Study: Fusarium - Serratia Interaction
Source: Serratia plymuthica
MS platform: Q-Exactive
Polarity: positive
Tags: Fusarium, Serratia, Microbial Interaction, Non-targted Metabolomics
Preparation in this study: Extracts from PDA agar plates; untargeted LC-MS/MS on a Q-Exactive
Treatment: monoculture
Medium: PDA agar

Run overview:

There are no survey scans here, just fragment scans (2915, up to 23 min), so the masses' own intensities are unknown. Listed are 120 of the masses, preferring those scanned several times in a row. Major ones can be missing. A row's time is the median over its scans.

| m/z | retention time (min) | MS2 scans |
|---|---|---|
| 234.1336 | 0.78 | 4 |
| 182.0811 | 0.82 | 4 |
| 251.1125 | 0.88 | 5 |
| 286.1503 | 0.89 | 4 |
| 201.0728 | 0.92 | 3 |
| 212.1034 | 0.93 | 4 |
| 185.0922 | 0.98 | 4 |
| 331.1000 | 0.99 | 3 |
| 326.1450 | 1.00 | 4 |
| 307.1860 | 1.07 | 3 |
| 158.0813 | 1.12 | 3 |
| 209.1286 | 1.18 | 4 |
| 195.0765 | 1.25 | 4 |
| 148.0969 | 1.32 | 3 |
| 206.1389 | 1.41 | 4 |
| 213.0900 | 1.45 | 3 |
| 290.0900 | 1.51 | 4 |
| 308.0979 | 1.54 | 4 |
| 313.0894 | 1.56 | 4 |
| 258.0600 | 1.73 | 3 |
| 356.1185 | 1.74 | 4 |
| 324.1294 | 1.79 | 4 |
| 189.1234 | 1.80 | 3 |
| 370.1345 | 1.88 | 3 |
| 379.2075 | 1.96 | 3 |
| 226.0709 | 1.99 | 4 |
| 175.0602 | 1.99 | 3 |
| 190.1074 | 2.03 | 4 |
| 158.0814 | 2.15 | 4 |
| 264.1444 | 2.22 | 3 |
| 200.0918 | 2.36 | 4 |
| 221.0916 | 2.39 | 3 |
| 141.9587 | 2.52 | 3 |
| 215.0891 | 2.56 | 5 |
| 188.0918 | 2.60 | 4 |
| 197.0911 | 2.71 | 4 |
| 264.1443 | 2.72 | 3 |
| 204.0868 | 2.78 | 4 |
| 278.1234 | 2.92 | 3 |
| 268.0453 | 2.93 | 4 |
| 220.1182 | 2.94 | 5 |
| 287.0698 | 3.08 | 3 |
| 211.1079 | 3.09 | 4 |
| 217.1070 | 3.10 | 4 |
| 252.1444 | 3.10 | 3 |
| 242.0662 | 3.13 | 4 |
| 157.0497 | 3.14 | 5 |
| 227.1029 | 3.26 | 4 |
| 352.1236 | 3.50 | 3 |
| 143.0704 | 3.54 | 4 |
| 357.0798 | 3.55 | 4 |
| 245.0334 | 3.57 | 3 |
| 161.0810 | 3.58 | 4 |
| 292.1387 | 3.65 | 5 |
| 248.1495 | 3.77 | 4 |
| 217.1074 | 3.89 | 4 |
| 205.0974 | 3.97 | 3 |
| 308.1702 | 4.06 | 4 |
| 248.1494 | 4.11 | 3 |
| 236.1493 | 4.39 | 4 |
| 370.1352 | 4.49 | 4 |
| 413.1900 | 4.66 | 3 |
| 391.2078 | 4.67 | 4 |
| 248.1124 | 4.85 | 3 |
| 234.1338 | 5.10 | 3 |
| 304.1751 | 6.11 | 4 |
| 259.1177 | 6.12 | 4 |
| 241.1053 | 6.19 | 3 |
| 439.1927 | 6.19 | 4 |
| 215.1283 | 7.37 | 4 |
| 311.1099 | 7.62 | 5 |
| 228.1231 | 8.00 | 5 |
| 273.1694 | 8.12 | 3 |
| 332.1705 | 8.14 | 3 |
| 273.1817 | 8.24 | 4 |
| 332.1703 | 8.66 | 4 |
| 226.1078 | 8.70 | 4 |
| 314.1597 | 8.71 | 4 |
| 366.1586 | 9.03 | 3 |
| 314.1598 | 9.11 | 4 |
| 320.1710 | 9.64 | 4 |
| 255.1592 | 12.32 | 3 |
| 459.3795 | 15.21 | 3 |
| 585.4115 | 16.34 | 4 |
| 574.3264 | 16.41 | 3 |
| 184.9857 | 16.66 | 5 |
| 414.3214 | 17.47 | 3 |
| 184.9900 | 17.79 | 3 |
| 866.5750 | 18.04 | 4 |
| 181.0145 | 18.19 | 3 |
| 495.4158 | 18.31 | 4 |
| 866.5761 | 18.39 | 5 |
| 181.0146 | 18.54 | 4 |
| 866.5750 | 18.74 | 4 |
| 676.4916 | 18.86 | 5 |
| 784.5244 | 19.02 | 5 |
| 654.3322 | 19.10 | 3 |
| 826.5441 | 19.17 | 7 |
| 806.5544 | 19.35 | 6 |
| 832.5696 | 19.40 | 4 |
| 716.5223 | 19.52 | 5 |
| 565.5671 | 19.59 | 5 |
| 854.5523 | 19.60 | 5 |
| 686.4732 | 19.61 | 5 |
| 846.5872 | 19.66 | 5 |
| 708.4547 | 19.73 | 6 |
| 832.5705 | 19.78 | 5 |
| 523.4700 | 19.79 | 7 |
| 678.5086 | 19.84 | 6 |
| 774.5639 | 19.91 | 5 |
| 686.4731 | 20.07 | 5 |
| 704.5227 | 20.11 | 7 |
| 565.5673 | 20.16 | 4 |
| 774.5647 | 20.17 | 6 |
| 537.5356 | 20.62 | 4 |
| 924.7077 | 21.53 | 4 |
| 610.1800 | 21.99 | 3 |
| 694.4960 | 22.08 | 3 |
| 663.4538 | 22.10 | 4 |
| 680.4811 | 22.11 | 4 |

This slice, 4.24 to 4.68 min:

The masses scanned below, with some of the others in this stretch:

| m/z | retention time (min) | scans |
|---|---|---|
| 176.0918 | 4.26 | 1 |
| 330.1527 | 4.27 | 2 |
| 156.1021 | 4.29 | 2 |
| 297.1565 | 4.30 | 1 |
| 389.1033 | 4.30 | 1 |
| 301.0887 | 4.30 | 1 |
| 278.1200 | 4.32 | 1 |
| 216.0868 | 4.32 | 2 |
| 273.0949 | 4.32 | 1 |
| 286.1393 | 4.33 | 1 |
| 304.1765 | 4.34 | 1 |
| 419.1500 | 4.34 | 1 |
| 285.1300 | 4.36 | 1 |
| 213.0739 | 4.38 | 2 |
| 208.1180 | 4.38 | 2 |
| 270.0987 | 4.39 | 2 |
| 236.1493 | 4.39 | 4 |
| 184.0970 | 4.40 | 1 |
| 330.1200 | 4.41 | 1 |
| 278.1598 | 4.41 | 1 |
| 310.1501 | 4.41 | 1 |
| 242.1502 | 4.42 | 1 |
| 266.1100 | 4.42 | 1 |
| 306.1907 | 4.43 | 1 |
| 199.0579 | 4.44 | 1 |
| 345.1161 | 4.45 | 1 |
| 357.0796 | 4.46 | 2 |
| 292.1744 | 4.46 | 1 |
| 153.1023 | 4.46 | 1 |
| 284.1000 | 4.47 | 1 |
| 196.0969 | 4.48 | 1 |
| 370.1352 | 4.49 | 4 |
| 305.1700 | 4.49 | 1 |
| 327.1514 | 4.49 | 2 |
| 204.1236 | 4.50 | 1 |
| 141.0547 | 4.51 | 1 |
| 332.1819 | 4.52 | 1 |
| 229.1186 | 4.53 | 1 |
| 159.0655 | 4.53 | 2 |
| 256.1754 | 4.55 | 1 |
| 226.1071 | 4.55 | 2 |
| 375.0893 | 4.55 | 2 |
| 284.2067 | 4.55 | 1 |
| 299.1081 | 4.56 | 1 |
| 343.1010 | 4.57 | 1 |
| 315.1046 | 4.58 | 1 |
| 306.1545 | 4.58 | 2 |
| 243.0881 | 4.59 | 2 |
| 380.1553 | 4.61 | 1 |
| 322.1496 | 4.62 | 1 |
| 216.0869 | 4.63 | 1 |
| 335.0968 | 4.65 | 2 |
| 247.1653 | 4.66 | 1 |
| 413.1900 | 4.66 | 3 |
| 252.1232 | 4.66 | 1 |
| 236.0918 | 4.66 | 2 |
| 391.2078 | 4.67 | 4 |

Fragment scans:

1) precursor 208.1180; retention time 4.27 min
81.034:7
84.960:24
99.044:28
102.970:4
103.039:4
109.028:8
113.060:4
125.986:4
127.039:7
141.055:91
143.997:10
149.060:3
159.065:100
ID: Ion C8H18NO5+, likely [M+NH4]+ of C8H14O5; structure open. Estimated probability 0.97.
Assigned peaks:
- 159.065: C7H11O4+
- 141.055: C7H9O3+
- 127.039: C6H7O3+
- 109.028: C6H5O2+
- 103.039: C4H7O3+
- 99.044: C5H7O2+
- 81.034: C5H5O+
Possible structures for C8H14O5 [M+NH4]+ (probability):
- COCC1OC(C(=O)OC)CC1O, p=0.05
- dimethyl 2-(2-hydroxypropyl)propanedioate, COC(=O)C(CC(C)O)C(=O)OC, p=0.05
- methyl (2S,4R,6R)-4-hydroxy-6-methoxyoxane-2-carboxylate, COC(=O)C1CC(O)CC(OC)O1, p=0.03
- other, p=0.87

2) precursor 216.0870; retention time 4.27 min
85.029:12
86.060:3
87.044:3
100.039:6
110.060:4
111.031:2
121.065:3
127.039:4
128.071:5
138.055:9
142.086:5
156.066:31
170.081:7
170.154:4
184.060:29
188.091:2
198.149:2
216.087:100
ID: The ion is C9H14NO5+. Estimated probability 0.99.
Assigned peaks:
- 216.087: C9H14NO5+ (precursor)
- 188.091: C8H14NO4+ loss of CO
- 184.060: C8H10NO4+ loss of CH4O
- 170.081: C8H12NO3+ loss of CH2O2
- 156.066: C7H10NO3+ loss of C2H4O2
- 142.086: C7H12NO2+ loss of C2H2O3
- 138.055: C7H8NO2+ loss of C2H6O3
- 128.071: C6H10NO2+ loss of C3H4O3
- 127.039: C6H7O3+ loss of C3H7NO2
- 121.065: C8H9O+ loss of CH5NO4
- 110.060: C6H8NO+
- 100.039: C4H6NO2+
- 87.044: C4H7O2+
- 86.060: C4H8NO+
- 85.029: C4H5O2+

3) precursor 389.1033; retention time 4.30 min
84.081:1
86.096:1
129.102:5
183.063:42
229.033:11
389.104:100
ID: Unknown.

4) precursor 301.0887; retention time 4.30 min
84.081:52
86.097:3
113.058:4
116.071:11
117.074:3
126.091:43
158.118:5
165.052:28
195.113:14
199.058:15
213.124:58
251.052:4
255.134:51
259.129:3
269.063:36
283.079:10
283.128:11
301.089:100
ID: Mass differences fit H2O to 283.079, CH4O to 269.063. By mass alone: 86.097 C5H12N+, 84.081 C5H10N+. Commonly read as 84.081 (lysine or pipecolate immonium), though other structures fit.

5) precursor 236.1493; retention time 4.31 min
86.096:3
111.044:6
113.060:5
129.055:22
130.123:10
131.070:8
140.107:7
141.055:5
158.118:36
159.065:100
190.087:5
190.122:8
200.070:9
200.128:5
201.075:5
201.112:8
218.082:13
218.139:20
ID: The ion is C10H22NO5+. Estimated probability 0.98.
Assigned peaks:
- 218.139: C10H20NO4+ loss of H2O
- 201.112: C10H17O4+ loss of H2O + NH3
- 200.128: C10H18NO3+ loss of 2 H2O
- 159.065: C7H11O4+
- 158.118: C8H16NO2+ loss of C2H6O3
- 141.055: C7H9O3+
- 131.070: C6H11O3+
- 129.055: C6H9O3+
- 113.060: C6H9O2+
- 111.044: C6H7O2+

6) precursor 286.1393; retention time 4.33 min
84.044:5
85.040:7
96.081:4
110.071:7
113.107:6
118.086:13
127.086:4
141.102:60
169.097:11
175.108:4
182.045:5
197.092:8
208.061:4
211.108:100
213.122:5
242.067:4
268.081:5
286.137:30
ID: Ion C12H20N3O5+, likely [M+H]+ of C12H19N3O5; structure open. Estimated probability 0.95. Class: Carboxylic acids and derivatives.
Assigned peaks:
- 286.137: C12H20N3O5+ (precursor)
- 211.108: C10H15N2O3+ loss of C2H5NO2
- 208.061: C10H10NO4+
- 197.092: C9H13N2O3+ loss of C3H7NO2
- 182.045: C8H8NO4+
- 175.108: C7H15N2O3+
- 169.097: C8H13N2O2+
- 141.102: C7H13N2O+
- 127.086: C6H11N2O+
- 118.086: C5H12NO2+
- 113.107: C6H13N2+
- 110.071: C5H8N3+
- 96.081: C6H10N+
- 85.040: C3H5N2O+
- 84.044: C4H6NO+
Possible structures for C12H19N3O5 [M+H]+ (probability):
- CC(C)CC1NC(=O)C(CC(=O)NCC(=O)O)NC1=O (in silico), p=0.20
- other, p=0.80

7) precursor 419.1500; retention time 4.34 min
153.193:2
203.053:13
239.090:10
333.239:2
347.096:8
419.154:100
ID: Tentative formulas, best first: C20H28NaO6S+ 0.15.

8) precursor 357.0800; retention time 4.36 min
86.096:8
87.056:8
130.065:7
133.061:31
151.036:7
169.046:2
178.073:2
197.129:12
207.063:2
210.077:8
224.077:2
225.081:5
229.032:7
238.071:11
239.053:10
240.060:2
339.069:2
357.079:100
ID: By mass alone: 130.065 C9H8N+, 87.056 C3H7N2O+, 86.096 C5H12N+. Commonly read as 130.065 (indole methylene), 86.096 (leucine or isoleucine immonium), though other structures fit.

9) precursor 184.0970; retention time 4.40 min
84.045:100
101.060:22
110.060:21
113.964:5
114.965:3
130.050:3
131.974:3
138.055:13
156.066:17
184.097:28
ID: The ion is C9H14NO3+. Estimated probability 0.99.
Assigned peaks:
- 184.097: C9H14NO3+ (precursor)
- 156.066: C7H10NO3+ loss of C2H4
- 138.055: C7H8NO2+ loss of C2H6O
- 110.060: C6H8NO+ loss of C3H6O2
- 101.060: C5H9O2+ loss of C4H5NO
- 84.045: C4H6NO+

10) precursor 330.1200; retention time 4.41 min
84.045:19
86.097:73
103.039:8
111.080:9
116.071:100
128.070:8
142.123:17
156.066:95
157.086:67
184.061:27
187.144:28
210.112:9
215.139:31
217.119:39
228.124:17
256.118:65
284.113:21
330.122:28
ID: Tentative formulas, best first: C14H20NO8+ 0.26. Mass differences fit CH2O2 to 284.113. By mass alone: 157.086 C8H13O3+, 156.066 C7H10NO3+, 142.123 C8H16NO+, 116.071 C5H10NO2+, 103.039 C4H7O3+, 86.097 C5H12N+, 84.045 C4H6NO+. Commonly read as 86.097 (leucine or isoleucine immonium), 84.045 (glutamate or glutamine fragment), though other structures fit.

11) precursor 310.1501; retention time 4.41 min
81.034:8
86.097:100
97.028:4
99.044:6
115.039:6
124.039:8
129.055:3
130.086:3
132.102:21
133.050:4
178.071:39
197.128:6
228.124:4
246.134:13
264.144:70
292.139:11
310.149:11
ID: Ion C12H24NO8+, likely [M+H]+ of C12H23NO8; structure open. Estimated probability 1.00.
Assigned peaks:
- 310.149: C12H24NO8+ (precursor)
- 292.139: C12H22NO7+ loss of H2O
- 264.144: C11H22NO6+ loss of CH2O2
- 246.134: C11H20NO5+ loss of CH2O2 + H2O
- 178.071: C6H12NO5+
- 133.050: C5H9O4+
- 132.102: C6H14NO2+
- 124.039: C6H6NO2+
- 115.039: C5H7O3+
- 99.044: C5H7O2+
- 86.097: C5H12N+
- 81.034: C5H5O+
Possible structures for C12H23NO8 [M+H]+ (probability):
- CCC(C)C(NC(=O)C(O)C(O)C(O)C(O)CO)C(=O)O (in silico), p=0.16
- CC(C)CC(NC(=O)C(O)C(O)C(O)C(O)CO)C(=O)O, p=0.12
- other, p=0.72

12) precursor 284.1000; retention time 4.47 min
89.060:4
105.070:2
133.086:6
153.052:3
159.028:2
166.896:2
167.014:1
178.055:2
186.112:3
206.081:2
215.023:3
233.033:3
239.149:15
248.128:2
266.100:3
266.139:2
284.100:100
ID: The ion is C13H15N3NaO3+. This ion alone may not settle the call.

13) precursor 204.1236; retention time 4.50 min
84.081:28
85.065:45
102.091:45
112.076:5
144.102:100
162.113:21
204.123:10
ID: The ion is C9H18NO4+. Estimated probability 0.99.
Assigned peaks:
- 204.123: C9H18NO4+ (precursor)
- 162.113: C7H16NO3+ loss of C2H2O
- 144.102: C7H14NO2+ loss of C2H4O2
- 112.076: C6H10NO+ loss of C3H8O3
- 102.091: C5H12NO+
- 85.065: C5H9O+
- 84.081: C5H10N+

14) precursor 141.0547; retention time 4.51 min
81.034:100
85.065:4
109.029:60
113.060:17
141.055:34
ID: The ion is C7H9O3+. Estimated probability 1.00.
Assigned peaks:
- 141.055: C7H9O3+ (precursor)
- 113.060: C6H9O2+ loss of CO
- 109.029: C6H5O2+ loss of CH4O
- 85.065: C5H9O+ loss of C2O2
- 81.034: C5H5O+ loss of C2H4O2

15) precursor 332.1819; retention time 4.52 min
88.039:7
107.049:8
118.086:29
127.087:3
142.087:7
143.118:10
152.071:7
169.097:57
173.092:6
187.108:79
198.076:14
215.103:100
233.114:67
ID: Ion C14H26N3O6+, likely [M+H]+ of C14H25N3O6; structure open. Estimated probability 0.95.
Assigned peaks:
- 233.114: C9H17N2O5+ loss of C5H9NO
- 215.103: C9H15N2O4+
- 198.076: C9H12NO4+
- 187.108: C8H15N2O3+
- 173.092: C7H13N2O3+
- 169.097: C8H13N2O2+
- 152.071: C8H10NO2+
- 143.118: C7H15N2O+
- 142.087: C7H12NO2+
- 118.086: C5H12NO2+
- 107.049: C7H7O+
- 88.039: C3H6NO2+

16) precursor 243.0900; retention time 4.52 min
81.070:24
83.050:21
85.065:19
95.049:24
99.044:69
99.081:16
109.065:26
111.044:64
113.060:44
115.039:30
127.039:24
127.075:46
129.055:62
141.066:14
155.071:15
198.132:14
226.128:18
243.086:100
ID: By mass alone: 141.066 C6H9N2O2+, 113.060 C6H9O2+, 111.044 C6H7O2+, 109.065 C7H9O+, 99.081 C6H11O+, 99.044 C5H7O2+, 95.049 C6H7O+, 85.065 C5H9O+, 83.050 C5H7O+, 81.070 C6H9+.

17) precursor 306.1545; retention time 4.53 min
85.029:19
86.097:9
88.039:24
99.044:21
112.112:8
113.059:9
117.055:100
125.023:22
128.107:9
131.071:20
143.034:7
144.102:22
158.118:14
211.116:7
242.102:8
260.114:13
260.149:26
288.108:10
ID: The ion is C13H24NO7+. Estimated probability 0.99.
Assigned peaks:
- 260.149: C12H22NO5+ loss of CH2O2
- 260.114: C11H18NO6+ loss of C2H6O
- 242.102: C11H16NO5+
- 158.118: C8H16NO2+
- 144.102: C7H14NO2+
- 143.034: C6H7O4+
- 131.071: C6H11O3+
- 128.107: C7H14NO+
- 125.023: C6H5O3+
- 117.055: C5H9O3+
- 113.059: C6H9O2+
- 112.112: C7H14N+
- 99.044: C5H7O2+
- 88.039: C3H6NO2+
- 86.097: C5H12N+
- 85.029: C4H5O2+

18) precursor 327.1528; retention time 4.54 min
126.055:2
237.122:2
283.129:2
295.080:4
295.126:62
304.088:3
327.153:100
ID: Best ion formula, uncertain: C13H24N2NaO6+. This ion alone may not settle the call. Estimated probability 0.55.
Assigned peaks:
- 327.153: C13H24N2NaO6+ (precursor)
- 295.126: C12H20N2NaO5+ loss of CH4O

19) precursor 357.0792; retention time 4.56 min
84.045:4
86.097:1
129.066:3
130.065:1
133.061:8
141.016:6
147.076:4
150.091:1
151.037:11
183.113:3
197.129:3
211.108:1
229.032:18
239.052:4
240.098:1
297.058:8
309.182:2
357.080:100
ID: Ion C13H18NaO10+, likely [M+Na]+ of C13H18O10; structure open. This scan alone may not settle the call. Estimated probability 0.88.
Assigned peaks:
- 357.080: C13H18NaO10+ (precursor)
- 297.058: C11H14NaO8+ loss of C2H4O2
- 239.052: C9H12NaO6+
- 229.032: C7H10NaO7+
- 151.037: C6H8NaO3+
- 141.016: C4H6NaO4+

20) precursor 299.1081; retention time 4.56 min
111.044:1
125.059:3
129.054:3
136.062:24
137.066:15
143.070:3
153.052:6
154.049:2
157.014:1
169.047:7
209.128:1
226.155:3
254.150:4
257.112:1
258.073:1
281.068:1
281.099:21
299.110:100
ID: By mass alone: 143.070 C7H11O3+, 111.044 C6H7O2+.

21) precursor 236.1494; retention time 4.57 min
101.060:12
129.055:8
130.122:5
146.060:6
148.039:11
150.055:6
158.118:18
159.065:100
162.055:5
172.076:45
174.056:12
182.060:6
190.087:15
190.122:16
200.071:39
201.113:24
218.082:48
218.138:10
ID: Ion C10H22NO5+, likely [M+NH4]+ of C10H18O5; structure open.

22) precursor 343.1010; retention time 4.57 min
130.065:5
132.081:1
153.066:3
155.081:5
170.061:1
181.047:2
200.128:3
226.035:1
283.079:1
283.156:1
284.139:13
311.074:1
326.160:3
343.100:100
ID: Best ion formula, uncertain: C13H20NaO9+. This ion alone may not settle the call.

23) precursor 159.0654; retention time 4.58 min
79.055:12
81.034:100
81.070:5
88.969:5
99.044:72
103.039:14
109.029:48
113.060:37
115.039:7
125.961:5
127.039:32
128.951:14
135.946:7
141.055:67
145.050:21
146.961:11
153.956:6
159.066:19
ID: The ion is C7H11O4+. Estimated probability 1.00.
Assigned peaks:
- 159.066: C7H11O4+ (precursor)
- 145.050: C6H9O4+ loss of CH2
- 141.055: C7H9O3+ loss of H2O
- 127.039: C6H7O3+ loss of CH4O
- 115.039: C5H7O3+ loss of C2H4O
- 113.060: C6H9O2+ loss of CH2O2
- 109.029: C6H5O2+
- 103.039: C4H7O3+ loss of C3H4O
- 99.044: C5H7O2+ loss of C2H4O2
- 81.070: C6H9+ loss of CH2O4
- 81.034: C5H5O+ loss of C2H6O3
- 79.055: C6H7+ loss of CH4O4

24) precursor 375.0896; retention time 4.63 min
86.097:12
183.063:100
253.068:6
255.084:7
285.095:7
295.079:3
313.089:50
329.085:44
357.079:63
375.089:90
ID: Mass differences fit H2O to 357.079, CH2O2 to 329.085. By mass alone: 86.097 C5H12N+.

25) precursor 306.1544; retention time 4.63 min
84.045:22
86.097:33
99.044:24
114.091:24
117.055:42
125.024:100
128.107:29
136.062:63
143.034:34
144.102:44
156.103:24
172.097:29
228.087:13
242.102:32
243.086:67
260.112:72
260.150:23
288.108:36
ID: Best ion formula, uncertain: C13H24NO7+. Estimated probability 0.81.
Assigned peaks:
- 260.150: C12H22NO5+ loss of CH2O2
- 260.112: C11H18NO6+ loss of C2H6O
- 243.086: C11H15O6+
- 242.102: C11H16NO5+
- 228.087: C10H14NO5+
- 172.097: C8H14NO3+
- 156.103: C8H14NO2+
- 144.102: C7H14NO2+
- 143.034: C6H7O4+
- 128.107: C7H14NO+
- 125.024: C6H5O3+
- 117.055: C5H9O3+
- 114.091: C6H12NO+
- 99.044: C5H7O2+
- 86.097: C5H12N+
- 84.045: C4H6NO+

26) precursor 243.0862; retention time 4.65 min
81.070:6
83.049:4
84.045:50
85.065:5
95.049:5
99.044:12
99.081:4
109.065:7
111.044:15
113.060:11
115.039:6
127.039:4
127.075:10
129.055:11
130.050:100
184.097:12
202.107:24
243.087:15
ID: The ion is C11H15O6+. This scan alone may not settle the call. Much of the strong signal is not assigned to this ion.

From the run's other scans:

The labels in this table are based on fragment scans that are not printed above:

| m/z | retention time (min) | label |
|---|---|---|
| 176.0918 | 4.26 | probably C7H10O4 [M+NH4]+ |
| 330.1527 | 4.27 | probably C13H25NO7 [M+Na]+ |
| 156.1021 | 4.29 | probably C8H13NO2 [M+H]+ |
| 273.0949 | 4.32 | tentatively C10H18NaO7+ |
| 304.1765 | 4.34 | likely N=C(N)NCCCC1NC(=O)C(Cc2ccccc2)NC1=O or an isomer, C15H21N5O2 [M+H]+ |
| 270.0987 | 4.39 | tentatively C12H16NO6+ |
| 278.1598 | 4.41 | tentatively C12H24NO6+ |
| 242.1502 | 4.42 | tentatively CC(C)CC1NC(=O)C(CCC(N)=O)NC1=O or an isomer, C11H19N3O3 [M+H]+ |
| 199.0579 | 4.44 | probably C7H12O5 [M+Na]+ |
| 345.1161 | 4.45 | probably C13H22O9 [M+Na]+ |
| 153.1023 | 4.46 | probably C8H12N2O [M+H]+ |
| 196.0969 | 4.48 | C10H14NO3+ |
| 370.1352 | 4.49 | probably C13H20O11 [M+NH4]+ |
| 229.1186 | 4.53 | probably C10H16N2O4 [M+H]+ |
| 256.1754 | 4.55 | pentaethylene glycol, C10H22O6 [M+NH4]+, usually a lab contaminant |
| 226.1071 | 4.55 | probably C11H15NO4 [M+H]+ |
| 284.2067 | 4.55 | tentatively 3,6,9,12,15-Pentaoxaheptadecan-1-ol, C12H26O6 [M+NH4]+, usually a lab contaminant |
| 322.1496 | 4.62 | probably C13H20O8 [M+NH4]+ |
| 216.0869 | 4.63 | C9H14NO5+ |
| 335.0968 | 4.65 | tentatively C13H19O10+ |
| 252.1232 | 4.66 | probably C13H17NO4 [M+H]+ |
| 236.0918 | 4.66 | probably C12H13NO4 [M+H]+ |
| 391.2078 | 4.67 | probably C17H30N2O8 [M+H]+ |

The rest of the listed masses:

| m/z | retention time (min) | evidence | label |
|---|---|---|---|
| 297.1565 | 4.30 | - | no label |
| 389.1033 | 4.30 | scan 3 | no label |
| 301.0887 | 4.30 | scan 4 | no label |
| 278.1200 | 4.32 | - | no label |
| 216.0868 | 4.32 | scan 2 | C9H14NO5+ |
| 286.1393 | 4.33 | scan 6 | probably C12H19N3O5 [M+H]+ |
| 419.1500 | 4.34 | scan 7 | no label |
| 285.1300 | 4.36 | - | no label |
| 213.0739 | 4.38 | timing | probably [M+Na]+ of the molecule that gives 208.1180 (C8H14O5) |
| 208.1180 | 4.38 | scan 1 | probably C8H14O5 [M+NH4]+ |
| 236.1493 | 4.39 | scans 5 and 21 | probably C10H18O5 [M+NH4]+ |
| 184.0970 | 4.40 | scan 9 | C9H14NO3+ |
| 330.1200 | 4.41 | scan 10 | no label |
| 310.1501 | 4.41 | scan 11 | probably C12H23NO8 [M+H]+ |
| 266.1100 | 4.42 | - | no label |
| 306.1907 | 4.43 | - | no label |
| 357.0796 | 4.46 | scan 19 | probably C13H18O10 [M+Na]+ |
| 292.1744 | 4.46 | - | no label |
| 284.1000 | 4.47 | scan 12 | probably C13H15N3NaO3+ |
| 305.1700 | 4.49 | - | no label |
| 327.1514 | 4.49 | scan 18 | tentatively C13H24N2NaO6+ |
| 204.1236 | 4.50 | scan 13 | C9H18NO4+ |
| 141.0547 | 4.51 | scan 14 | C7H9O3+ |
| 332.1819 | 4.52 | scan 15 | probably C14H25N3O6 [M+H]+ |
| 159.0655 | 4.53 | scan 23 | C7H11O4+ |
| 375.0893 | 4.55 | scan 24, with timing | probably [M+Na]+ of the molecule that gives 370.1352 (C13H20O11) |
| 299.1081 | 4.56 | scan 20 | no label |
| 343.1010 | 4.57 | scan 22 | tentatively C13H20NaO9+ |
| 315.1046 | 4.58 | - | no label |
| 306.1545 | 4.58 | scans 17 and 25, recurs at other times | C13H24NO7+ (perhaps background, or a peak's tail) |
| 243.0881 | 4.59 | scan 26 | probably C11H15O6+ (the spectrum may be mixed) |
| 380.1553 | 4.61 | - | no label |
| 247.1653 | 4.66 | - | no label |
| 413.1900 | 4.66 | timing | probably [M+Na]+ of the molecule that gives 391.2078 (C17H30N2O8) |

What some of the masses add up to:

- At 4.38 min, 2 masses probably come from one molecule, C8H14O5: 208.1180 [M+NH4]+ and 213.0739 [M+Na]+.
- At 4.49 min, 2 masses probably come from one molecule, C13H20O11: 370.1352 [M+NH4]+ and 375.0893 [M+Na]+.
- At 4.67 min, 2 masses probably come from one molecule, C17H30N2O8: 391.2078 [M+H]+ and 413.1900 [M+Na]+.